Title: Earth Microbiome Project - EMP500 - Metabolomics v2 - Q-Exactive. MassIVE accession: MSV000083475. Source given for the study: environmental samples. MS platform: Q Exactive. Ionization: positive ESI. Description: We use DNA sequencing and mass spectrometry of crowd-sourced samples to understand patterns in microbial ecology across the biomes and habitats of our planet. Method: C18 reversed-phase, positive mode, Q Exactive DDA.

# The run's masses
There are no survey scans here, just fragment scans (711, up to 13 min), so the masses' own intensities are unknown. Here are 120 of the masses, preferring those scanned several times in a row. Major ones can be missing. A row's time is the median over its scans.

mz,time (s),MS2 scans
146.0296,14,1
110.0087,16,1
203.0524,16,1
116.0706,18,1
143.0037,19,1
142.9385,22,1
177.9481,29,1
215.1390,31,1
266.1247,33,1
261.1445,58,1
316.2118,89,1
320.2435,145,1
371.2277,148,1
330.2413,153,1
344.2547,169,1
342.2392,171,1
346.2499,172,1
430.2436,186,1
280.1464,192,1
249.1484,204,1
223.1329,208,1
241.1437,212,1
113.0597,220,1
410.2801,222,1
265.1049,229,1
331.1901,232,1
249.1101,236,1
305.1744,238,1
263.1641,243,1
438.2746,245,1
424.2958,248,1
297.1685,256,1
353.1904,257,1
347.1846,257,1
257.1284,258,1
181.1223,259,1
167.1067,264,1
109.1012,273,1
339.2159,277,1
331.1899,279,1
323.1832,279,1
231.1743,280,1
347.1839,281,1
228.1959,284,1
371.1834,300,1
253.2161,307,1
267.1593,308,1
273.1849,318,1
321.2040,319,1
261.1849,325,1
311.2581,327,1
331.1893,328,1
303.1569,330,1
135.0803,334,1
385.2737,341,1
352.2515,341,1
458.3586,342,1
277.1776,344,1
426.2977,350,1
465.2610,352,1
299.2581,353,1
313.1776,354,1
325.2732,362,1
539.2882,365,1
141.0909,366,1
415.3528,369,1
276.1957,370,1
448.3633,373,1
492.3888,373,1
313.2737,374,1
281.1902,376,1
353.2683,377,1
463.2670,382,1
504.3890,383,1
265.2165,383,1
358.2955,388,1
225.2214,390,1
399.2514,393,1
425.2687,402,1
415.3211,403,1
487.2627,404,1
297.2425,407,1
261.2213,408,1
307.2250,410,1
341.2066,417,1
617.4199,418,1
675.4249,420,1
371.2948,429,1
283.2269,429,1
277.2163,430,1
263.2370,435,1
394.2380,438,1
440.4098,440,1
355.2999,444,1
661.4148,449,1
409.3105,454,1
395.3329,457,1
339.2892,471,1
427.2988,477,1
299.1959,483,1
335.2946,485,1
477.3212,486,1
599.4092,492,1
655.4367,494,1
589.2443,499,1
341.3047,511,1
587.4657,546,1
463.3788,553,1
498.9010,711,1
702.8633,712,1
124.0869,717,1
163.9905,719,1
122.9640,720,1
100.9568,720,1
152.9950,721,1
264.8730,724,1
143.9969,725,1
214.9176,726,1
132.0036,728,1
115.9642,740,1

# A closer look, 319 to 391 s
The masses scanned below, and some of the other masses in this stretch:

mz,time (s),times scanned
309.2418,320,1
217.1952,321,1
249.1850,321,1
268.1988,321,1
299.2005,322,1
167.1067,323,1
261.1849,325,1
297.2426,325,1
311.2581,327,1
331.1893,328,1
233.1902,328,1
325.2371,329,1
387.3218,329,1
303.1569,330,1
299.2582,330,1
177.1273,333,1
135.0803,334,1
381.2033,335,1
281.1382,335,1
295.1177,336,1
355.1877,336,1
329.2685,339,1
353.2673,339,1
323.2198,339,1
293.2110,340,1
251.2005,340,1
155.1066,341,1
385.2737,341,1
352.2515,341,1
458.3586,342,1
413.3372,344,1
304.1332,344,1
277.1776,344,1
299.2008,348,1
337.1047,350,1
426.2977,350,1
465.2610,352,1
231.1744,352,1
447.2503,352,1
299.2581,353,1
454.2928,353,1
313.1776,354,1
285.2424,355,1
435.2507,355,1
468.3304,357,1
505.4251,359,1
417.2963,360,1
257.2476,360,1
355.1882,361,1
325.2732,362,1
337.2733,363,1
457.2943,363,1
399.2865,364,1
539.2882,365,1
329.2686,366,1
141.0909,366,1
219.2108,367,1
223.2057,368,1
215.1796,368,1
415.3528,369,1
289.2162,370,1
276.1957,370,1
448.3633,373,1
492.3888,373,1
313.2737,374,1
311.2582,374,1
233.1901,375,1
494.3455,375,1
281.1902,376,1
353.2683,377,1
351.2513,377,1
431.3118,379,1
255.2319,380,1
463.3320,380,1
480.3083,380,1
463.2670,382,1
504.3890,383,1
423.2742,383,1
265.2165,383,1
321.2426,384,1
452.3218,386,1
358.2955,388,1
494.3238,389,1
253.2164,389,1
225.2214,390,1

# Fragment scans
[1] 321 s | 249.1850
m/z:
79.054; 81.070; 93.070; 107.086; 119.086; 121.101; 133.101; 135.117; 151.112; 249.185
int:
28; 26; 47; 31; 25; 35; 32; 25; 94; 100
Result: The ion is C16H25O2+. Confidence 1.00.
Annotated peaks: m/z 79.054 C6H7+; m/z 81.070 C6H9+; m/z 93.070 C7H9+; m/z 107.086 C8H11+; m/z 119.086 C9H11+; m/z 133.101 C10H13+; m/z 135.117 C10H15+; m/z 151.112 C10H15O+ loss of C6H10O; m/z 249.185 C16H25O2+ precursor

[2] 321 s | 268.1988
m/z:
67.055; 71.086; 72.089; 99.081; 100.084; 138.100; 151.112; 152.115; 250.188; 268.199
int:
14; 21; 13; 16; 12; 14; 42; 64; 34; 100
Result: The ion is C16H27O3+. What was isolated is the M+1 isotope of that ion.

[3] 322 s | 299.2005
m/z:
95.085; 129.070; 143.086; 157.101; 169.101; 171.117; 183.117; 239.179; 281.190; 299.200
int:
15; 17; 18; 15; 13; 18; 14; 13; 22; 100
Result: The ion is C20H27O2+. Confidence 1.00.
Annotated peaks: m/z 95.085 C7H11+; m/z 129.070 C10H9+; m/z 143.086 C11H11+; m/z 157.101 C12H13+; m/z 169.101 C13H13+; m/z 171.117 C13H15+; m/z 183.117 C14H15+; m/z 239.179 C18H23+ loss of C2H4O2; m/z 281.190 C20H25O+ loss of H2O; m/z 299.200 C20H27O2+ precursor

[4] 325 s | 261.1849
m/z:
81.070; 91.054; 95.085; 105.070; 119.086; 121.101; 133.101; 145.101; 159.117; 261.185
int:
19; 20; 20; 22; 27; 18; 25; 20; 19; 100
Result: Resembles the [M+H-H2O]+ spectrum of FA 20:4;O (m/z 303.2319); the precursor differs by -C3H6. That gives C17H25O2+. The formula is firmer than the structure.
Annotated peaks: m/z 81.070 C6H9+; m/z 91.054 C7H7+; m/z 95.085 C7H11+; m/z 105.070 C8H9+; m/z 119.086 C9H11+; m/z 133.101 C10H13+; m/z 145.101 C11H13+; m/z 159.117 C12H15+; m/z 261.185 C17H25O2+ precursor

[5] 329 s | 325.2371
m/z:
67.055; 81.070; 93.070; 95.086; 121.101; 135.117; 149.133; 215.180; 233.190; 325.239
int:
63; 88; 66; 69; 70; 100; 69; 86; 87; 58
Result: Probably MG 16:3, C19H32O4, as [M+H]+. Confidence 0.87.
Annotated peaks: m/z 67.055 C5H7+; m/z 81.070 C6H9+; m/z 93.070 C7H9+; m/z 95.086 C7H11+; m/z 135.117 C10H15+; m/z 149.133 C11H17+; m/z 215.180 C16H23+; m/z 233.190 C16H25O+ loss of C3H8O3; m/z 325.239 C19H33O4+ precursor

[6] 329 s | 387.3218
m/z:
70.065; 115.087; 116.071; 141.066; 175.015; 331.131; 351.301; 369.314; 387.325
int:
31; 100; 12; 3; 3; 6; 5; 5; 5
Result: Tentatively 3-hydroxyhexadecanoyl ornithine, CCCCCCCCCCCCCC(O)CC(=O)NC(CCCN)C(=O)O or a related isomer (C21H42N2O4, [M+H]+). Confidence 0.56. Likely class: Carboxylic acids and derivatives.
Annotated peaks: m/z 70.065 C4H8N+; m/z 115.087 C5H11N2O+; m/z 116.071 C5H10NO2+; m/z 351.301 C21H39N2O2+ loss of 2 H2O; m/z 387.325 C21H43N2O4+ precursor

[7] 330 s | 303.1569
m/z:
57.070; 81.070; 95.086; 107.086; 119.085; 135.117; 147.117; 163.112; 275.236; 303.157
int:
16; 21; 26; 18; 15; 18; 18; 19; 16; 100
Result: Best ion formula, uncertain: C16H24NaO4+. Confidence 0.52.
Annotated peaks: m/z 57.070 C4H9+; m/z 81.070 C6H9+; m/z 95.086 C7H11+; m/z 107.086 C8H11+; m/z 119.085 C9H11+; m/z 135.117 C10H15+; m/z 147.117 C11H15+; m/z 163.112 C11H15O+; m/z 303.157 C16H24NaO4+ precursor

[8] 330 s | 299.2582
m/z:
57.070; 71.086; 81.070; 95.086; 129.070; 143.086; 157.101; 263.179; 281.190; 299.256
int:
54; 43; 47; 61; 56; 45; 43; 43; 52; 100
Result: Best ion formula, uncertain: C18H35O3+. Confidence 0.85.
Annotated peaks: m/z 57.070 C4H9+; m/z 71.086 C5H11+; m/z 81.070 C6H9+; m/z 95.086 C7H11+; m/z 299.256 C18H35O3+ precursor
Candidates for C18H34O3 [M+H]+, with the chance of each: FA 18:1+1O, CCCCCCCCC1OC1CCCCCCCC(=O)O, p=21%; none of these, p=79%

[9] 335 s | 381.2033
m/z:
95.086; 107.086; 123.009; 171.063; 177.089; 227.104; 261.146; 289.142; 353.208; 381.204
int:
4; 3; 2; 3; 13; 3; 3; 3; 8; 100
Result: C22H30NaO4+; most likely C22H30O4 as [M+Na]+. No structure assigned. Confidence 0.85.
Annotated peaks: m/z 95.086 C7H11+; m/z 107.086 C8H11+; m/z 171.063 C6H12NaO4+; m/z 177.089 C9H14NaO2+; m/z 227.104 C13H16NaO2+; m/z 261.146 C14H22NaO3+; m/z 289.142 C15H22NaO4+ loss of C7H8; m/z 353.208 C21H30NaO3+ loss of CO; m/z 381.204 C22H30NaO4+ precursor
Candidates for C22H30O4 [M+Na]+, with the chance of each: CC(C=CC=C(C)C(=O)CC12OC1(C)CC(O)CC2(C)C)=CC=CC=O (in silico), p=17%; CCC=CCC(O)C=CC=CC#CC(O)CC=CCC=CCCOC=O, p=6%; none of these, p=77%

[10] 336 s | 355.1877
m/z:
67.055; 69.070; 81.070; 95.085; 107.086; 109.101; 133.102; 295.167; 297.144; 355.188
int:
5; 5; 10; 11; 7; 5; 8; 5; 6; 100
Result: C20H28NaO4+; most likely C20H28O4 as [M+Na]+. No structure assigned. Confidence 0.96.
Annotated peaks: m/z 67.055 C5H7+; m/z 69.070 C5H9+; m/z 81.070 C6H9+; m/z 95.085 C7H11+; m/z 107.086 C8H11+; m/z 109.101 C8H13+; m/z 133.102 C10H13+; m/z 295.167 C18H24NaO2+ loss of C2H4O2; m/z 355.188 C20H28NaO4+ precursor

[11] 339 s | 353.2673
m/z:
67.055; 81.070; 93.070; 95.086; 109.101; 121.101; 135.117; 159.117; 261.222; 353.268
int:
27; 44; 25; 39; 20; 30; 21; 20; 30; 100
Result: A weak lead: MG 18:3, C21H36O4, [M+H]+. Confidence 0.55.
Annotated peaks: m/z 67.055 C5H7+; m/z 81.070 C6H9+; m/z 93.070 C7H9+; m/z 95.086 C7H11+; m/z 109.101 C8H13+; m/z 135.117 C10H15+; m/z 159.117 C12H15+; m/z 261.222 C18H29O+ loss of C3H8O3; m/z 353.268 C21H37O4+ precursor

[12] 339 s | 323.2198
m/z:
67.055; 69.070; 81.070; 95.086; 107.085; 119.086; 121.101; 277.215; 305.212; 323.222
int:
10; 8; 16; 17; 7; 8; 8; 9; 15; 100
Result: Neutral losses: CH2O2 to 277.215. Small ions: 119.086 C9H11+, 107.085 C8H11+, 95.086 C7H11+, 81.070 C6H9+, 69.070 C5H9+, 67.055 C5H7+. No confident formula. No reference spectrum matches.

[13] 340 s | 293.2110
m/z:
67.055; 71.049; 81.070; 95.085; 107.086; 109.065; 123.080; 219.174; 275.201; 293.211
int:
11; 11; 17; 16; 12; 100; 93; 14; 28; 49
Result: The ion is C18H29O3+. Confidence 1.00.
Annotated peaks: m/z 67.055 C5H7+; m/z 71.049 C4H7O+; m/z 81.070 C6H9+; m/z 95.085 C7H11+; m/z 107.086 C8H11+; m/z 109.065 C7H9O+; m/z 123.080 C8H11O+; m/z 219.174 C15H23O+ loss of C3H6O2; m/z 275.201 C18H27O2+ loss of H2O; m/z 293.211 C18H29O3+ precursor

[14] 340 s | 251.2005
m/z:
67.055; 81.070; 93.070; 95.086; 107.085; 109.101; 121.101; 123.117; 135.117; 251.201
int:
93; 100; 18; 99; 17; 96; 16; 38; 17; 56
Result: The ion is C16H27O2+. Confidence 1.00. Likely class: Fatty Acyls.
Annotated peaks: m/z 67.055 C5H7+; m/z 81.070 C6H9+; m/z 93.070 C7H9+; m/z 95.086 C7H11+; m/z 107.085 C8H11+; m/z 109.101 C8H13+; m/z 123.117 C9H15+; m/z 135.117 C10H15+; m/z 251.201 C16H27O2+ precursor

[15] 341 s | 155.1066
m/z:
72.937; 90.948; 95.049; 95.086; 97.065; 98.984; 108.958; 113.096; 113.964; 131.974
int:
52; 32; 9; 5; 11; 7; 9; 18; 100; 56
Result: C9H15O2+; most likely C9H14O2 as [M+H]+. No structure assigned. Some main peaks are unassigned, so the spectrum may be mixed.

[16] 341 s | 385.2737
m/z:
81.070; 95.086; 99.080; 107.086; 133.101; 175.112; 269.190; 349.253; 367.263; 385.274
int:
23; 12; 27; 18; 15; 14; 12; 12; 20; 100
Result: Tentatively CC(=O)C=CC(C)C1CCC2C3C(=O)C=C4CC(O)CCC4(C)C3CCC12C (C25H36O3, [M+H]+). Confidence 0.51.
Annotated peaks: m/z 81.070 C6H9+; m/z 95.086 C7H11+; m/z 99.080 C6H11O+; m/z 107.086 C8H11+; m/z 133.101 C10H13+; m/z 175.112 C12H15O+; m/z 269.190 C19H25O+; m/z 349.253 C25H33O+ loss of 2 H2O; m/z 367.263 C25H35O2+ loss of H2O; m/z 385.274 C25H37O3+ precursor
Candidates for C25H36O3 [M+H]+, with the chance of each: CC(=O)C=CC(C)C1CCC2C3C(=O)C=C4CC(O)CCC4(C)C3CCC12C, p=51%; CC(=O)CCC(C)C1CCC2C3C4OC4C4=CC(=O)CCC4(C)C3CCC12C, p=4%; none of these, p=45%

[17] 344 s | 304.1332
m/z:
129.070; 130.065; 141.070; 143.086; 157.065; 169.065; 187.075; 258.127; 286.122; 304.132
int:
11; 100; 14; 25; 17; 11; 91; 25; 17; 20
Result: The ion is C20H18NO2+. Confidence 0.99. Likely class: Indoles and derivatives.
Annotated peaks: m/z 129.070 C10H9+; m/z 130.065 C9H8N+; m/z 141.070 C11H9+; m/z 143.086 C11H11+; m/z 157.065 C11H9O+; m/z 169.065 C12H9O+; m/z 187.075 C12H11O2+; m/z 258.127 C19H16N+ loss of CH2O2; m/z 286.122 C20H16NO+ loss of H2O; m/z 304.132 C20H18NO2+ precursor

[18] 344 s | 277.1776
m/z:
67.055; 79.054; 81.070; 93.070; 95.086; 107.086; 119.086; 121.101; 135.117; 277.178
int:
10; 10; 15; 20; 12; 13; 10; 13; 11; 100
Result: The ion is C15H26NaO3+. Another ion of the same compound would help confirm this. Confidence 0.97.
Annotated peaks: m/z 67.055 C5H7+; m/z 79.054 C6H7+; m/z 81.070 C6H9+; m/z 93.070 C7H9+; m/z 95.086 C7H11+; m/z 107.086 C8H11+; m/z 119.086 C9H11+; m/z 135.117 C10H15+; m/z 277.178 C15H26NaO3+ precursor

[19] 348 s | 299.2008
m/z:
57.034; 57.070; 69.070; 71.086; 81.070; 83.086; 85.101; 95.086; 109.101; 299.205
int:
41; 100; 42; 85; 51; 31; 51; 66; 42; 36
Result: The ion is C20H27O2+. Confidence 1.00.
Annotated peaks: m/z 57.034 C3H5O+; m/z 57.070 C4H9+; m/z 69.070 C5H9+; m/z 71.086 C5H11+; m/z 81.070 C6H9+; m/z 83.086 C6H11+; m/z 85.101 C6H13+; m/z 95.086 C7H11+; m/z 109.101 C8H13+

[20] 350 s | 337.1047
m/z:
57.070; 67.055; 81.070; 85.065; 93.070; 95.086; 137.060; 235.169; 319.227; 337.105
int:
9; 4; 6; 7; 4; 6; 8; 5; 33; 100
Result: C18H18NaO5+; most likely C18H18O5 as [M+Na]+. No structure assigned. A better scan would help confirm this. Confidence 0.72.
Annotated peaks: m/z 57.070 C4H9+; m/z 67.055 C5H7+; m/z 81.070 C6H9+; m/z 85.065 C5H9O+; m/z 93.070 C7H9+; m/z 95.086 C7H11+; m/z 137.060 C8H9O2+; m/z 337.105 C18H18NaO5+ precursor

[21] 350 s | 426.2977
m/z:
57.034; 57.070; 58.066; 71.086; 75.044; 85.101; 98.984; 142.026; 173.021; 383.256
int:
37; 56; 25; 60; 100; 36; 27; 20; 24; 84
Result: A weak lead: LPE O-15:0, C20H44NO6P, [M+H]+. Confidence 0.60.
Annotated peaks: m/z 57.034 C3H5O+; m/z 57.070 C4H9+; m/z 58.066 C3H8N+; m/z 71.086 C5H11+; m/z 75.044 C3H7O2+; m/z 85.101 C6H13+; m/z 98.984 H4O4P+; m/z 142.026 C2H9NO4P+; m/z 173.021 C3H10O6P+; m/z 383.256 C18H40O6P+ loss of C2H5N

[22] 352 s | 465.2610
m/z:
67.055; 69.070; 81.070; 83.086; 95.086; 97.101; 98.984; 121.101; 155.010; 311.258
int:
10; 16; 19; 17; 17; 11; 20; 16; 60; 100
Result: Best ion formula, uncertain: C22H42O8P+. Confidence 0.81. Likely class: Glycerophospholipids.
Annotated peaks: m/z 67.055 C5H7+; m/z 69.070 C5H9+; m/z 81.070 C6H9+; m/z 83.086 C6H11+; m/z 95.086 C7H11+; m/z 97.101 C7H13+; m/z 98.984 H4O4P+; m/z 155.010 C3H8O5P+; m/z 311.258 C19H35O3+

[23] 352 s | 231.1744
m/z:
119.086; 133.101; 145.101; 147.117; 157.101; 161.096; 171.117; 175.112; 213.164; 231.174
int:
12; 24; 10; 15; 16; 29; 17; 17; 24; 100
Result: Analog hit: 2-Methyl-6-methylidene-9-propan-2-yl-11-oxatricyclo[6.2.1.01,5]undecan-8-ol | C=C1CC2(O)OC3(CC2C(C)C)C(C)CCC13 | [M+H-H2O]+ | delta +12.0000 | +C. That gives C16H23O+. The formula is firmer than the structure.
Annotated peaks: m/z 119.086 C9H11+; m/z 133.101 C10H13+ loss of C6H10O; m/z 145.101 C11H13+ loss of C5H10O; m/z 147.117 C11H15+ loss of C5H8O; m/z 157.101 C12H13+ loss of C4H10O; m/z 161.096 C11H13O+ loss of C5H10; m/z 171.117 C13H15+ loss of C3H8O; m/z 175.112 C12H15O+ loss of C4H8; m/z 213.164 C16H21+ loss of H2O; m/z 231.174 C16H23O+ precursor

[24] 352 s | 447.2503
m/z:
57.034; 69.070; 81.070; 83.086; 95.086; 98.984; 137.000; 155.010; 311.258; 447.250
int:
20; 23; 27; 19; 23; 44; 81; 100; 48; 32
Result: Best ion formula, uncertain: C22H40O7P+. Another ion of the same compound would help confirm this. Confidence 0.79.
Annotated peaks: m/z 57.034 C3H5O+; m/z 69.070 C5H9+; m/z 81.070 C6H9+; m/z 83.086 C6H11+; m/z 95.086 C7H11+; m/z 98.984 H4O4P+; m/z 137.000 C3H6O4P+; m/z 155.010 C3H8O5P+; m/z 311.258 C19H35O3+; m/z 447.250 C22H40O7P+ precursor

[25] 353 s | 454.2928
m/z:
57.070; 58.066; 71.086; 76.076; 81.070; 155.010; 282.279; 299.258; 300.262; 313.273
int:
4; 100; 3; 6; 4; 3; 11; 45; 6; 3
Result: C21H45NO7P+; most likely C21H44NO7P as [M+H]+. No structure assigned. Confidence 0.97. Likely class: Glycerophospholipids.
Annotated peaks: m/z 58.066 C3H8N+; m/z 76.076 C3H10NO+; m/z 282.279 C18H36NO+; m/z 299.258 C18H35O3+
Candidates for C21H44NO7P [M+H]+, with the chance of each: CCC(C)CCCCCCCCCCC(=O)OCC(O)COP(=O)(O)OCCNC, p=14%; CCCCCCCCCCCCCCC(=O)OCC(O)COP(=O)(O)OCCNC (in silico), p=12%; none of these, p=74%

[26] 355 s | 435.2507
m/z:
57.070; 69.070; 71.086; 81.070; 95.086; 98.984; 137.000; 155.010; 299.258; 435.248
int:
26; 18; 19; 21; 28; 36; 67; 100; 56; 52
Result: Small ions: 95.086 C7H11+, 81.070 C6H9+, 71.086 C5H11+, 69.070 C5H9+. Tentative formulas, best first: C21H40O7P+, score 0.42. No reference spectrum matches.

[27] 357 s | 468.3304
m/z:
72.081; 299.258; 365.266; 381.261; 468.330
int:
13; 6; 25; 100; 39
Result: Best ion formula, uncertain: C24H47NNaO6+. A better scan would help confirm this. Confidence 0.71.
Annotated peaks: m/z 72.081 C4H10N+; m/z 299.258 C18H35O3+; m/z 365.266 C20H38NaO4+; m/z 381.261 C20H38NaO5+ loss of C4H9NO; m/z 468.330 C24H47NNaO6+ precursor

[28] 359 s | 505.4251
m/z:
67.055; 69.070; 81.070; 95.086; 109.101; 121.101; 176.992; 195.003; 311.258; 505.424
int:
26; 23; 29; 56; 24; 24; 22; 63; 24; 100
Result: Best ion formula, uncertain: C32H57O4+. Confidence 0.79.
Annotated peaks: m/z 67.055 C5H7+; m/z 69.070 C5H9+; m/z 81.070 C6H9+; m/z 95.086 C7H11+; m/z 109.101 C8H13+; m/z 311.258 C19H35O3+; m/z 505.424 C32H57O4+ precursor

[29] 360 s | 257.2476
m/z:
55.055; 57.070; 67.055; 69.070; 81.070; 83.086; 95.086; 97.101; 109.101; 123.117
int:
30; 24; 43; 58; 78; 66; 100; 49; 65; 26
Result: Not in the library, but it fragments like FA 16:1 offset by +2.0157 = +H2. That gives C16H32O2 ([M+H]+). Probably two more hydrogens (a reduced form); the site is not known. The formula is firmer than the structure.
Annotated peaks: m/z 55.055 C4H7+; m/z 57.070 C4H9+; m/z 67.055 C5H7+; m/z 69.070 C5H9+; m/z 81.070 C6H9+; m/z 83.086 C6H11+; m/z 95.086 C7H11+; m/z 97.101 C7H13+; m/z 109.101 C8H13+; m/z 123.117 C9H15+

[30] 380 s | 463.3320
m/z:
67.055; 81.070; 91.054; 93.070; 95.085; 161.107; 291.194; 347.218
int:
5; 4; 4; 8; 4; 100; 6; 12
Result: Best ion formula, uncertain: C30H43N2O2+. This spectrum alone may not be enough to confirm it. Confidence 0.62.
Annotated peaks: m/z 67.055 C5H7+; m/z 91.054 C7H7+; m/z 93.070 C7H9+; m/z 95.085 C7H11+; m/z 161.107 C10H13N2+
Candidates for C30H42N2O2 [M+H]+, with the chance of each: 1,4-bis(2-ethylhexylamino)anthracene-9,10-dione, CCCCC(CC)CNc1ccc(NCC(CC)CCCC)c2c1C(=O)c1ccccc1C2=O, p=10%; 1,4-bis(octylamino)anthracene-9,10-dione, CCCCCCCCNc1ccc(NCCCCCCCC)c2c1C(=O)c1ccccc1C2=O, p=8%; none of these, p=82%

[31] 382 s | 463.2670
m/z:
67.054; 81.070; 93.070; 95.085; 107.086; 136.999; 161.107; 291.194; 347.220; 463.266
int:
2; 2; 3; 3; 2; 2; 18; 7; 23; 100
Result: Best ion formula, uncertain: C24H40NaO7+. Another ion of the same compound would help confirm this. Confidence 0.75.
Annotated peaks: m/z 67.054 C5H7+; m/z 81.070 C6H9+; m/z 93.070 C7H9+; m/z 95.085 C7H11+; m/z 107.086 C8H11+; m/z 291.194 C16H28NaO3+; m/z 347.220 C19H32NaO4+; m/z 463.266 C24H40NaO7+ precursor

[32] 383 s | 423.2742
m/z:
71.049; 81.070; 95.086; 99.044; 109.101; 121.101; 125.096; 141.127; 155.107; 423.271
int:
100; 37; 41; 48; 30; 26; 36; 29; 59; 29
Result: The ion is C24H39O6+. Another ion of the same compound would help confirm this. Confidence 0.90.
Annotated peaks: m/z 71.049 C4H7O+; m/z 81.070 C6H9+; m/z 95.086 C7H11+; m/z 99.044 C5H7O2+; m/z 109.101 C8H13+; m/z 125.096 C8H13O+; m/z 141.127 C9H17O+; m/z 155.107 C9H15O2+; m/z 423.271 C24H39O6+ precursor

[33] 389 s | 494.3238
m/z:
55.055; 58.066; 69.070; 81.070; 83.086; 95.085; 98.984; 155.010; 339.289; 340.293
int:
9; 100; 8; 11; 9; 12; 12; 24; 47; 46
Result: C24H49NO7P+; most likely C24H48NO7P as [M+H]+. No structure assigned. Confidence 0.93. Likely class: Glycerophospholipids.
Annotated peaks: m/z 55.055 C4H7+; m/z 58.066 C3H8N+; m/z 69.070 C5H9+; m/z 81.070 C6H9+; m/z 83.086 C6H11+; m/z 95.085 C7H11+; m/z 98.984 H4O4P+; m/z 155.010 C3H8O5P+; m/z 339.289 C21H39O3+
Candidates for C24H48NO7P [M+H]+, with the chance of each: CCCCCCCCC=CCCCCCCCC(=O)OCC(O)COP(=O)(O)OCCNC (in silico), p=21%; none of these, p=79%

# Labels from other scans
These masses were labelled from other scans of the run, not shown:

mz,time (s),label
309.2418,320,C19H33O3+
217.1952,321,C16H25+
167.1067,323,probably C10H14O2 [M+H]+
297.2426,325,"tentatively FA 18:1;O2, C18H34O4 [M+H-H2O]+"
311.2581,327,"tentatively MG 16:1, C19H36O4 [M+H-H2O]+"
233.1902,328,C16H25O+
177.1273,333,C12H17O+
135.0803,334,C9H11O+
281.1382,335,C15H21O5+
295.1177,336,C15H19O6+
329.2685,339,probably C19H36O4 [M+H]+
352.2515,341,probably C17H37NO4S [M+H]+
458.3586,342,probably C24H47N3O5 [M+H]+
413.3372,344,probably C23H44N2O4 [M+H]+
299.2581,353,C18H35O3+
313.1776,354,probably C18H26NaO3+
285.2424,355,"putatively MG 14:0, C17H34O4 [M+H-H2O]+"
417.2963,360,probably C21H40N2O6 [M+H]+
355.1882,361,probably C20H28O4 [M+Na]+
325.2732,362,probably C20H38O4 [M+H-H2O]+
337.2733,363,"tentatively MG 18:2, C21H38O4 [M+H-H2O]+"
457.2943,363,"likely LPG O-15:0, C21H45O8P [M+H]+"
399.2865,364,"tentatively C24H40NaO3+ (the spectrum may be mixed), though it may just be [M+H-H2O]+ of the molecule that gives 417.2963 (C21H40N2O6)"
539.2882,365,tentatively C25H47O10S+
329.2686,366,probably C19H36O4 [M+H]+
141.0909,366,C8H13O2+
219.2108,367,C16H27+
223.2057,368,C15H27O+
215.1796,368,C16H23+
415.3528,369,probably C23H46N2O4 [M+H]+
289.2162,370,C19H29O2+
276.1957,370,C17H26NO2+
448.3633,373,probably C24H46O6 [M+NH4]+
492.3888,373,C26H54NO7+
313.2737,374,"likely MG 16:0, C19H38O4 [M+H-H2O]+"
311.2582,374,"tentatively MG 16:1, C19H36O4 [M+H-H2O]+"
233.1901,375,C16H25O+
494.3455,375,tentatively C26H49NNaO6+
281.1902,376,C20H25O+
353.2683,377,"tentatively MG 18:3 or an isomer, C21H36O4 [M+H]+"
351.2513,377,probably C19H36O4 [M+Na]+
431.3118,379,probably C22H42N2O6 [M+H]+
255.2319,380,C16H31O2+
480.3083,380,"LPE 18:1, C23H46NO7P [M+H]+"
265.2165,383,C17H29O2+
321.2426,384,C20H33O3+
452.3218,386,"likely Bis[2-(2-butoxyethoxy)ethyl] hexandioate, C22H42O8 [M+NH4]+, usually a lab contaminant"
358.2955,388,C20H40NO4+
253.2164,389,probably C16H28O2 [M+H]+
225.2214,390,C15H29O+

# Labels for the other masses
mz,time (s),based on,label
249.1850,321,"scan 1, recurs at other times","C16H25O2+ (perhaps background, or a peak's tail)"
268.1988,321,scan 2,perhaps an isotope peak of C16H27O3+
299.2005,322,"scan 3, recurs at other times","C20H27O2+ (perhaps background, or a peak's tail)"
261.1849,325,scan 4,C17H25O2+
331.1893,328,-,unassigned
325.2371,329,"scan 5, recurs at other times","likely MG 16:3, C19H32O4 [M+H]+ (perhaps background, or a peak's tail)"
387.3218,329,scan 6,"tentatively 3-hydroxyhexadecanoyl ornithine or an isomer, C21H42N2O4 [M+H]+"
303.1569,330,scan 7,tentatively C16H24NaO4+
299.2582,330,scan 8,tentatively C18H35O3+
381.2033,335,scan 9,probably C22H30O4 [M+Na]+
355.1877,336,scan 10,probably C20H28O4 [M+Na]+
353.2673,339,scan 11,"tentatively MG 18:3, C21H36O4 [M+H]+"
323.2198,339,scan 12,unassigned
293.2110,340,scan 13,C18H29O3+
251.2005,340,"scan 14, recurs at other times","C16H27O2+ (perhaps background, or a peak's tail)"
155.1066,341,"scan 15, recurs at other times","probably C9H14O2 [M+H]+ (the spectrum may be mixed) (perhaps background, or a peak's tail)"
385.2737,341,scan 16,"tentatively CC(=O)C=CC(C)C1CCC2C3C(=O)C=C4CC(O)CCC4(C)C3CCC12C, C25H36O3 [M+H]+"
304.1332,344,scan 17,C20H18NO2+
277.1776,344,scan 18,probably C15H26NaO3+
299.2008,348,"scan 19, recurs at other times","C20H27O2+ (perhaps background, or a peak's tail)"
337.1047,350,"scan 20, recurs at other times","probably C18H18O5 [M+Na]+ (perhaps background, or a peak's tail)"
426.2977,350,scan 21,"tentatively LPE O-15:0, C20H44NO6P [M+H]+"
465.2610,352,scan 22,tentatively C22H42O8P+
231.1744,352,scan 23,C16H23O+
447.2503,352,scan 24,tentatively C22H40O7P+
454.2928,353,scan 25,probably C21H44NO7P [M+H]+
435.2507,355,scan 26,unassigned
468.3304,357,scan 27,tentatively C24H47NNaO6+
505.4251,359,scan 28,tentatively C32H57O4+
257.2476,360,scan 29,probably C16H32O2 [M+H]+
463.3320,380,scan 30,tentatively C30H43N2O2+
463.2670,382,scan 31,tentatively C24H40NaO7+
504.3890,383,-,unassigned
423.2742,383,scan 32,probably C24H39O6+
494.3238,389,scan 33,probably C24H48NO7P [M+H]+